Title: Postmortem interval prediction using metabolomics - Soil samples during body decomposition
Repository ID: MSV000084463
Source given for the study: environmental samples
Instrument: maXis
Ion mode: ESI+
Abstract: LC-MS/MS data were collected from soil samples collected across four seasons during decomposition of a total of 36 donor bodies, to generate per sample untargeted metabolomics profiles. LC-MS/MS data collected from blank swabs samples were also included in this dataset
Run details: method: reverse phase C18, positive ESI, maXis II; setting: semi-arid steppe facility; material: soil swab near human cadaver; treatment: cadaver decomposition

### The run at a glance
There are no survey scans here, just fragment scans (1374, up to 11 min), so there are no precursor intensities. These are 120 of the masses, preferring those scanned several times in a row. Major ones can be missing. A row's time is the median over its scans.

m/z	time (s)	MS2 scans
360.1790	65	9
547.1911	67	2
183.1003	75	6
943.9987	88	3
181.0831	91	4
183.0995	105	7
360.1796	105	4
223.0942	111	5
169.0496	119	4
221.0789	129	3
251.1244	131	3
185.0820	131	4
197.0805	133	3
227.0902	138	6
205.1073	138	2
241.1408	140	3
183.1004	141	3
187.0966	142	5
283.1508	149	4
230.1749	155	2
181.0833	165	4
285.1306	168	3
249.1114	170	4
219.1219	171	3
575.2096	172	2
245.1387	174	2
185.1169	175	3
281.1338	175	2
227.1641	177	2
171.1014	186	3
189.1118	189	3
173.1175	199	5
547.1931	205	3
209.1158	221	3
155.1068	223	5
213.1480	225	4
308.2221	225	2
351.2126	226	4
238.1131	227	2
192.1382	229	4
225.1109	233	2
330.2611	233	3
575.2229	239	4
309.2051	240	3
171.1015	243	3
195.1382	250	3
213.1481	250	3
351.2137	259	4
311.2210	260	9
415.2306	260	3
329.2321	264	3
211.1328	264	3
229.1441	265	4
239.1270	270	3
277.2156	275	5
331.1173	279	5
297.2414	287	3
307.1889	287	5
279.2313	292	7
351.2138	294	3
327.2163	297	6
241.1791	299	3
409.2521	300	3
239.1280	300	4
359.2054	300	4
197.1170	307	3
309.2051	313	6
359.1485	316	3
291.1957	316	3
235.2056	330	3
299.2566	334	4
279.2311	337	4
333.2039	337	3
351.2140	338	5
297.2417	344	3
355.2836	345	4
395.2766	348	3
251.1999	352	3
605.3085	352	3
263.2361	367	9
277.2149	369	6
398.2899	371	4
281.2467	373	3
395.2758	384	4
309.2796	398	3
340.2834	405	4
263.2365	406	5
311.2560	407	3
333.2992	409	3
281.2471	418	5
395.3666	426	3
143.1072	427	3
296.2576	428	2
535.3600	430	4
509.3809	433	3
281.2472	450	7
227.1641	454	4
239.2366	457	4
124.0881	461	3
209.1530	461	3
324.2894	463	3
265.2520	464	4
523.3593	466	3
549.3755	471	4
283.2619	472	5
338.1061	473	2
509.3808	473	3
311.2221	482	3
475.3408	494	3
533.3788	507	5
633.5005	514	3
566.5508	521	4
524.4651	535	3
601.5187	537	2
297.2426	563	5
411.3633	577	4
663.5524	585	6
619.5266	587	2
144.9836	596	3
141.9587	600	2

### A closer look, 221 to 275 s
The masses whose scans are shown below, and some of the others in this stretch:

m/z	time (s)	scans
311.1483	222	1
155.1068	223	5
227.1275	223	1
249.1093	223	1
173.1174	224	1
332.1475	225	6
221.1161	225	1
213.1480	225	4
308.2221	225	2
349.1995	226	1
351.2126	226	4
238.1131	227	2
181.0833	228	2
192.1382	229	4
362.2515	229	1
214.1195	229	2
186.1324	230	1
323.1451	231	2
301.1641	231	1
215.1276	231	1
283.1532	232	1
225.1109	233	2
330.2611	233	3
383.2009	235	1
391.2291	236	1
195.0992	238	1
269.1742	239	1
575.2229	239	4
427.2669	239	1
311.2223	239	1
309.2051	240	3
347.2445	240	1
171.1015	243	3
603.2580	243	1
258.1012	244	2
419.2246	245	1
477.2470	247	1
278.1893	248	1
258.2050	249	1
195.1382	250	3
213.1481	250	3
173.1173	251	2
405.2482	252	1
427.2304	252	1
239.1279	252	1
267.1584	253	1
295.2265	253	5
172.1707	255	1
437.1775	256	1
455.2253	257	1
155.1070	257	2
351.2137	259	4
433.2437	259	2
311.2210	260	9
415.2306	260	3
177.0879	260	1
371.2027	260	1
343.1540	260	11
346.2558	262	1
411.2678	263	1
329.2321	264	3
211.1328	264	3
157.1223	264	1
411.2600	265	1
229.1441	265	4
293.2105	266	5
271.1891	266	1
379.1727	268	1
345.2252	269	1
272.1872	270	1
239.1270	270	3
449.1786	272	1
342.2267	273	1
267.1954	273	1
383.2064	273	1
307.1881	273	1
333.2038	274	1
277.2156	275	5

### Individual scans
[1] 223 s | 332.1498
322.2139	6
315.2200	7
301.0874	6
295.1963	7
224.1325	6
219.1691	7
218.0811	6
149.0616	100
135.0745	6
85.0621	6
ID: Composition C18H22NO5+; not identified further. A better scan would help confirm this. Some main peaks are unassigned, so the spectrum may be mixed.

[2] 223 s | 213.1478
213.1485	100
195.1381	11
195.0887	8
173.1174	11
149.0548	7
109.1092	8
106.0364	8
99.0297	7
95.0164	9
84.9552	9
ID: Tentative composition C12H21O3+.

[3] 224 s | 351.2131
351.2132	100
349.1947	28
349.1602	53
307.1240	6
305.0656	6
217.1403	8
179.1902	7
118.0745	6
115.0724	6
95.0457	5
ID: Tentative composition C18H32NaO5+. A better scan would help confirm this.

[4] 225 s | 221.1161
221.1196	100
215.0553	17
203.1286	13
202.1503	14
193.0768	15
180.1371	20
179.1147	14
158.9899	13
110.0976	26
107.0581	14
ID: Tentative composition C13H17O3+. Another ion of the same compound would help confirm this. Some main peaks are unassigned, so the spectrum may be mixed.

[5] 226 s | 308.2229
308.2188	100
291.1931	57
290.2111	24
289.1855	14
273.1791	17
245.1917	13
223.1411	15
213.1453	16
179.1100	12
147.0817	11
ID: Tentative composition C18H30NO3+.

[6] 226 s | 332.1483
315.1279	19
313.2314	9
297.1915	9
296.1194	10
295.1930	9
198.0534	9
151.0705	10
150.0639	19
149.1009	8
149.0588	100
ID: Tentative composition C18H22NO5+. (p = 0.63).
Annotated peaks:
  149.0588 = C9H9O2+
  198.0534 = C12H8NO2+

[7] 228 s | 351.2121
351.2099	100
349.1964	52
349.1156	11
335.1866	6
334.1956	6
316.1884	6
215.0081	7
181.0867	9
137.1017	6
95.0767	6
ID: Tentative composition C18H32NaO5+. A better scan would help confirm this.

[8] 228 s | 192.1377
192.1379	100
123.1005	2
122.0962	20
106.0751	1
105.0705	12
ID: C12H18NO+; most likely C12H17NO as [M+H]+. No structure assigned. (p = 0.99).
Structure candidates for C12H17NO [M+H]+, most likely first:
  24% N-Phenethylisobutyramide, CC(C)C(=O)NCCc1ccccc1
  13% C4 0 N-Acyl 2-phenylethylamine, CCCC(=O)NCCc1ccccc1
  63% other
Annotated peaks:
  105.0705 = C8H9+ (loss of C4H9NO)
  122.0962 = C8H12N+ (loss of C4H6O)
  192.1379 = C12H18NO+ precursor

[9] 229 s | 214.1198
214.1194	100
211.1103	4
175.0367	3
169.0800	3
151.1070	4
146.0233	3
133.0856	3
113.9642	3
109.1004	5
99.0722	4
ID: Comes out with scan 8, and the two masses fit one molecule, C12H17NO, as [M+H]+ there and [M+Na]+ here. So this ion is probably C12H17NNaO+.

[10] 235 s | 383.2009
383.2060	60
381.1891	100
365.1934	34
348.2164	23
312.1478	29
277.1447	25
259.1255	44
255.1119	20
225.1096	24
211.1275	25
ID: Losses from the precursor: H2O to 365.1934. No confident formula. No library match.

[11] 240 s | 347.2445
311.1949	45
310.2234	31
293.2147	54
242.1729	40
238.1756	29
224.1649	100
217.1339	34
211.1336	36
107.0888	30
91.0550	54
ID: Losses from the precursor: 3 H2O to 293.2147. No confident formula. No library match.

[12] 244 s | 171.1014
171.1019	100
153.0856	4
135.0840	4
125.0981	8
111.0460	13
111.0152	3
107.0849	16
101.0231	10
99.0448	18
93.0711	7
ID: C9H15O3+; most likely C9H14O3 as [M+H]+. No structure assigned. (p = 0.93).
Annotated peaks:
  93.0711 = C7H9+ (loss of C2H6O3)
  99.0448 = C5H7O2+ (loss of C4H8O)
  101.0231 = C4H5O3+ (loss of C5H10)
  107.0849 = C8H11+ (loss of CH2O2 + H2O)
  171.1019 = C9H15O3+ precursor

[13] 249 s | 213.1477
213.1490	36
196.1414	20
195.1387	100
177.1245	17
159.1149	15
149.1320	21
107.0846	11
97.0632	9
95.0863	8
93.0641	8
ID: Composition C12H21O3+; not identified further. (p = 1.00).
Annotated peaks:
  95.0863 = C7H11+
  97.0632 = C6H9O+
  107.0846 = C8H11+
  149.1320 = C11H17+ (loss of CH2O2 + H2O)
  159.1149 = C12H15+ (loss of 3 H2O)
  195.1387 = C12H19O2+ (loss of H2O)
  213.1490 = C12H21O3+ precursor

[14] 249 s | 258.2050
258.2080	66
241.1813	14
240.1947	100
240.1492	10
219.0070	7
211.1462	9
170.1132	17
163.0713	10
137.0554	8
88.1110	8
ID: C14H28NO3+; most likely C14H27NO3 as [M+H]+. No structure assigned. (p = 0.77).
Annotated peaks:
  88.1110 = C5H14N+
  240.1947 = C14H26NO2+ (loss of H2O)
  241.1813 = C14H25O3+ (loss of NH3)
  258.2080 = C14H28NO3+ precursor

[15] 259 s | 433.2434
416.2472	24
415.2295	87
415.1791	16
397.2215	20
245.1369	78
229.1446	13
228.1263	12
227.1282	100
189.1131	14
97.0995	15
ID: Tentative composition C21H37O9+.
Annotated peaks:
  97.0995 = C7H13+
  189.1131 = C9H17O4+
  227.1282 = C12H19O4+
  229.1446 = C12H21O4+
  245.1369 = C12H21O5+
  397.2215 = C21H33O7+ (loss of 2 H2O)
  415.2295 = C21H35O8+ (loss of H2O)

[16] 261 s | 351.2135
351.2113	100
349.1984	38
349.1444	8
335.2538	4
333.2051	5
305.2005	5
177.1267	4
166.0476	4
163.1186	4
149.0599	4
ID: Tentative composition C18H32NaO5+. Another ion of the same compound would help confirm this.

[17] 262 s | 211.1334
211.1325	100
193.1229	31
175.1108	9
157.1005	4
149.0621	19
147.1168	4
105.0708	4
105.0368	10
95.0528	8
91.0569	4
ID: Tentative composition C12H19O3+. (p = 0.80).
Annotated peaks:
  105.0708 = C8H9+
  147.1168 = C11H15+ (loss of CH2O2 + H2O)
  157.1005 = C12H13+ (loss of 3 H2O)
  175.1108 = C12H15O+ (loss of 2 H2O)
  193.1229 = C12H17O2+ (loss of H2O)
  211.1325 = C12H19O3+ precursor

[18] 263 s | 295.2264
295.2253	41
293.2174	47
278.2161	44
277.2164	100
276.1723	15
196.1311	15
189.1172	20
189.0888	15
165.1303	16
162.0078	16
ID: Tentative composition C18H31O3+. Some main peaks are unassigned, so the spectrum may be mixed.

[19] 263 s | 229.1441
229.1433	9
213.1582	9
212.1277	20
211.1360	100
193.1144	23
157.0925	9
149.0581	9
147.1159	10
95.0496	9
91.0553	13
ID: Tentative composition C12H21O4+. A better scan would help confirm this.

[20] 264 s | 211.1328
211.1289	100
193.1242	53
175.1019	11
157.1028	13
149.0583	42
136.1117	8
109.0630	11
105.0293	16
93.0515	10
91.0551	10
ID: Losses from the precursor: H2O to 193.1242, 3 H2O to 157.1028. No confident formula. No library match.

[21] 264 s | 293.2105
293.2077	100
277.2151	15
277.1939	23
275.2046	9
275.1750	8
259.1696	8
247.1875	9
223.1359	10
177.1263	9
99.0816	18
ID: Tentative composition C18H29O3+.

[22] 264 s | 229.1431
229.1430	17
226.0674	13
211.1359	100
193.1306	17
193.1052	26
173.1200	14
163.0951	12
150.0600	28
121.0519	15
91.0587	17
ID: Tentative composition C12H21O4+. A better scan would help confirm this.

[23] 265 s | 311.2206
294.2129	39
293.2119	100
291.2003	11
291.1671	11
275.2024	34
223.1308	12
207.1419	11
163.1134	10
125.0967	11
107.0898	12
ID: C18H31O4+; most likely C18H30O4 as [M+H]+. No structure assigned. (p = 0.79).
Annotated peaks:
  125.0967 = C8H13O+
  163.1134 = C11H15O+
  223.1308 = C13H19O3+ (loss of C5H12O)
  275.2024 = C18H27O2+ (loss of 2 H2O)
  293.2119 = C18H29O3+ (loss of H2O)

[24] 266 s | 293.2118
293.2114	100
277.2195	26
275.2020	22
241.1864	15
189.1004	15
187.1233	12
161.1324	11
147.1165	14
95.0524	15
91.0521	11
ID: Tentative composition C18H29O3+. A better scan would help confirm this.

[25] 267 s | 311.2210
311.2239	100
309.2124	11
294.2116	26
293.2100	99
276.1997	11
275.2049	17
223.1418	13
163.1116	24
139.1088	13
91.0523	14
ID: Tentative composition C18H31O4+. (p = 0.85).
Annotated peaks:
  91.0523 = C7H7+
  163.1116 = C11H15O+
  293.2100 = C18H29O3+ (loss of H2O)
  311.2239 = C18H31O4+ precursor

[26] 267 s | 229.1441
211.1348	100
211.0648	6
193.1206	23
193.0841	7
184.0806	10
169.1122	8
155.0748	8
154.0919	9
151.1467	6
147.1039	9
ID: Tentative composition C12H21O4+. A better scan would help confirm this. (p = 0.79).
Annotated peaks:
  151.1467 = C11H19+ (loss of CH2O4)
  193.1206 = C12H17O2+ (loss of 2 H2O)
  211.1348 = C12H19O3+ (loss of H2O)

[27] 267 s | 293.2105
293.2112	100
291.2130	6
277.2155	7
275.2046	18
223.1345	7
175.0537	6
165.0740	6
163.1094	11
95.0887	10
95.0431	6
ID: Composition C18H29O3+; not identified further. A better scan would help confirm this.

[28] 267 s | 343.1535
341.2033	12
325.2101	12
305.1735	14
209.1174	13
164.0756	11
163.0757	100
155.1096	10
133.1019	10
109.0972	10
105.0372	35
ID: [M+H]+ of C20H22O5; a weak lead is Di(propylene glycol) dibenzoate, CC(COCC(C)OC(=O)c1ccccc1)OC(=O)c1ccccc1 or something close to it. (p = 0.61).
Structure candidates for C20H22O5 [M+H]+, most likely first:
  43% Di(propylene glycol) dibenzoate, CC(COCC(C)OC(=O)c1ccccc1)OC(=O)c1ccccc1
  6% 2-(2-benzoyloxypropoxy)propyl benzoate, CC(COC(=O)c1ccccc1)OCC(C)OC(=O)c1ccccc1
  6% 3-(3-benzoyloxypropoxy)propyl benzoate, O=C(OCCCOCCCOC(=O)c1ccccc1)c1ccccc1
  45% other
Annotated peaks:
  133.1019 = C10H13+
  163.0757 = C10H11O2+
  209.1174 = C12H17O3+

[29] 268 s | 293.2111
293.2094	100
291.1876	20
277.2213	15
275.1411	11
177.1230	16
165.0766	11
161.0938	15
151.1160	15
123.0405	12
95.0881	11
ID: Tentative composition C18H29O3+.

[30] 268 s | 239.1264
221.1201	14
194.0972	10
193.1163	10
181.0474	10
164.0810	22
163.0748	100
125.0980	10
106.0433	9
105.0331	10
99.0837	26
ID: Tentative composition C13H19O4+. (p = 0.68).
Structure candidates for C13H18O4 [M+H]+, most likely first:
  14% 1-(2-hydroxypropoxy)propan-2-yl benzoate, CC(O)COCC(C)OC(=O)c1ccccc1
  86% other
Annotated peaks:
  105.0331 = C7H5O+
  163.0748 = C10H11O2+ (loss of C3H8O2)
  181.0474 = C9H9O4+ (loss of C4H10)

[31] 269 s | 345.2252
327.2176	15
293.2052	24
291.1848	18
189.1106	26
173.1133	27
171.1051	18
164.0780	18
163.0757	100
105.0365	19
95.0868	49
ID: Losses from the precursor: H2O to 327.2176. Fragments with one fitting formula: 95.0868 C7H11+. No confident formula. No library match.

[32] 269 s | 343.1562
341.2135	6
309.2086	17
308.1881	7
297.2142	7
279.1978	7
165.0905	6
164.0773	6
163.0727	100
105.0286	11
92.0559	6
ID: Tentative composition C20H23O5+. Some main peaks are unassigned, so the spectrum may be mixed.

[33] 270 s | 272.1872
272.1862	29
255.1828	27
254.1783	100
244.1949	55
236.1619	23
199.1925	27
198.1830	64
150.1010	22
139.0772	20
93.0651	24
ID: Losses from the precursor: H2O to 254.1783, CO to 244.1949. No confident formula. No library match.

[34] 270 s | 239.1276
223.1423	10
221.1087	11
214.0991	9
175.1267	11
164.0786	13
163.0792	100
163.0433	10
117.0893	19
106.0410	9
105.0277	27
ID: Composition C13H19O4+; not identified further. A better scan would help confirm this. Some main peaks are unassigned, so the spectrum may be mixed.

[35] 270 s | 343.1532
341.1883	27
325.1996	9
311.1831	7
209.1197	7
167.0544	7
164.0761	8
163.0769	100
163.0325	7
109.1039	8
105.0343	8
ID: Tentatively Di(propylene glycol) dibenzoate, CC(COCC(C)OC(=O)c1ccccc1)OC(=O)c1ccccc1 (C20H22O5, [M+H]+). (p = 0.54).
Structure candidates for C20H22O5 [M+H]+, most likely first:
  54% Di(propylene glycol) dibenzoate, CC(COCC(C)OC(=O)c1ccccc1)OC(=O)c1ccccc1
  46% other
Annotated peaks:
  105.0343 = C7H5O+
  163.0769 = C10H11O2+

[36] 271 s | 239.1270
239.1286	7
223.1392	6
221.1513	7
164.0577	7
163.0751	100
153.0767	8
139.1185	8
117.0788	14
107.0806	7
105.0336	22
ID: C13H19O4+; most likely C13H18O4 as [M+H]+. No structure assigned. (p = 0.93). Class: Benzene and substituted derivatives. A better scan would help confirm this.
Annotated peaks:
  105.0336 = C7H5O+
  163.0751 = C10H11O2+ (loss of C3H8O2)
  239.1286 = C13H19O4+ precursor

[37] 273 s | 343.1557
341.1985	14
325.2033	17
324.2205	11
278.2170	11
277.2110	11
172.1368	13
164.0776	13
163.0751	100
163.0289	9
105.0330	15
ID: [M+H]+ of C20H22O5; probably Di(propylene glycol) dibenzoate, CC(COCC(C)OC(=O)c1ccccc1)OC(=O)c1ccccc1 or a near isomer. (p = 0.74).
Structure candidates for C20H22O5 [M+H]+, most likely first:
  43% Di(propylene glycol) dibenzoate, CC(COCC(C)OC(=O)c1ccccc1)OC(=O)c1ccccc1
  57% other
Annotated peaks:
  105.0330 = C7H5O+
  163.0751 = C10H11O2+

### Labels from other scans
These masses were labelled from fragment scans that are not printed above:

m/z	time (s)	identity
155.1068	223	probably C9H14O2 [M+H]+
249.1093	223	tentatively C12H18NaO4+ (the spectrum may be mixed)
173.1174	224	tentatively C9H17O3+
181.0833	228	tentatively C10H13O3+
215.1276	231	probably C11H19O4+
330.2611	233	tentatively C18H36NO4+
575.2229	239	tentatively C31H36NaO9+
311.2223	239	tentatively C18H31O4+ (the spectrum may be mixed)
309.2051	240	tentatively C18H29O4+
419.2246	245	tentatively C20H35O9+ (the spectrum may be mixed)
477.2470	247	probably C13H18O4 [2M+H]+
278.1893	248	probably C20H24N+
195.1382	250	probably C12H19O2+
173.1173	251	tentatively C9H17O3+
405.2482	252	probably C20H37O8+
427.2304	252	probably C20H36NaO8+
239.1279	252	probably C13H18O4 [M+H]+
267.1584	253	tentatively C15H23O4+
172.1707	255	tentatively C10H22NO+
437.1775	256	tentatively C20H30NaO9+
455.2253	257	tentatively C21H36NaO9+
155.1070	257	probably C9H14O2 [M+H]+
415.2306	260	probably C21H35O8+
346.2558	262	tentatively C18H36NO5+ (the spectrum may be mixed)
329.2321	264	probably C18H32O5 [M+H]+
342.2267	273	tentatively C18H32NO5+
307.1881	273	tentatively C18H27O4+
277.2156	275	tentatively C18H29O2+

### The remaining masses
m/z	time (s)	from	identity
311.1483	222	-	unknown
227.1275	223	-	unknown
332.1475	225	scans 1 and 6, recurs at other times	probably C18H22NO5+ (the spectrum may be mixed) (perhaps background, or a peak's tail)
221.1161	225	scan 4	tentatively C13H17O3+ (the spectrum may be mixed)
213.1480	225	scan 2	tentatively C12H21O3+
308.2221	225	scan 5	tentatively C18H30NO3+
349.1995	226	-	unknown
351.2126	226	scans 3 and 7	tentatively C18H32NaO5+
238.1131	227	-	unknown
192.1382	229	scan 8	probably C12H17NO [M+H]+
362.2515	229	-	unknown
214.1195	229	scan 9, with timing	probably [M+Na]+ of the molecule that gives 192.1382 (C12H17NO)
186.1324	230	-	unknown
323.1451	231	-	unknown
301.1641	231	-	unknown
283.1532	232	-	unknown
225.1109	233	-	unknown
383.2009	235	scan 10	unknown
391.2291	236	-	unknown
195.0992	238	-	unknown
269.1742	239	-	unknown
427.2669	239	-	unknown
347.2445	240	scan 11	unknown
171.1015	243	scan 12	probably C9H14O3 [M+H]+
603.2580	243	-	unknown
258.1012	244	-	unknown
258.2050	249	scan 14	probably C14H27NO3 [M+H]+
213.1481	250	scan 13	C12H21O3+
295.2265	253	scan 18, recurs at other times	tentatively C18H31O3+ (the spectrum may be mixed) (perhaps background, or a peak's tail)
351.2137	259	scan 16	tentatively C18H32NaO5+
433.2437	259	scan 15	tentatively C21H37O9+
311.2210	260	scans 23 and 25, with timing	probably [M+H-H2O]+ of the molecule that gives 329.2321 (C18H32O5)
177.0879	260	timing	probably [M+Na]+ of the molecule that gives 155.1070 (C9H14O2)
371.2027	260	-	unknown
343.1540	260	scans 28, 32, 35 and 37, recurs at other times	likely Di(propylene glycol) dibenzoate or an isomer, C20H22O5 [M+H]+, usually a lab contaminant (perhaps background, or a peak's tail)
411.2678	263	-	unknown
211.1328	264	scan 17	tentatively C12H19O3+
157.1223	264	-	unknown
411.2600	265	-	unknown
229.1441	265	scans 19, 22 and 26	tentatively C12H21O4+
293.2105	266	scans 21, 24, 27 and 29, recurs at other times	tentatively C18H29O3+ (perhaps background, or a peak's tail)
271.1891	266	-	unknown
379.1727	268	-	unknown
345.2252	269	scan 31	unknown
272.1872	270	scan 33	unknown
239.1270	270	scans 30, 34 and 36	probably C13H18O4 [M+H]+
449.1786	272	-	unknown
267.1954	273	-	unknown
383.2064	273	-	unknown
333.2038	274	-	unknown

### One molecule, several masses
- At 229 s, 2 masses probably come from one molecule, C12H17NO: 192.1382 [M+H]+ and 214.1195 [M+Na]+.
- At 257 s, 2 masses probably come from one molecule, C9H14O2: 155.1070 [M+H]+ and 177.0879 [M+Na]+.
- At 264 s, 2 masses probably come from one molecule, C18H32O5: 329.2321 [M+H]+ and 311.2210 [M+H-H2O]+.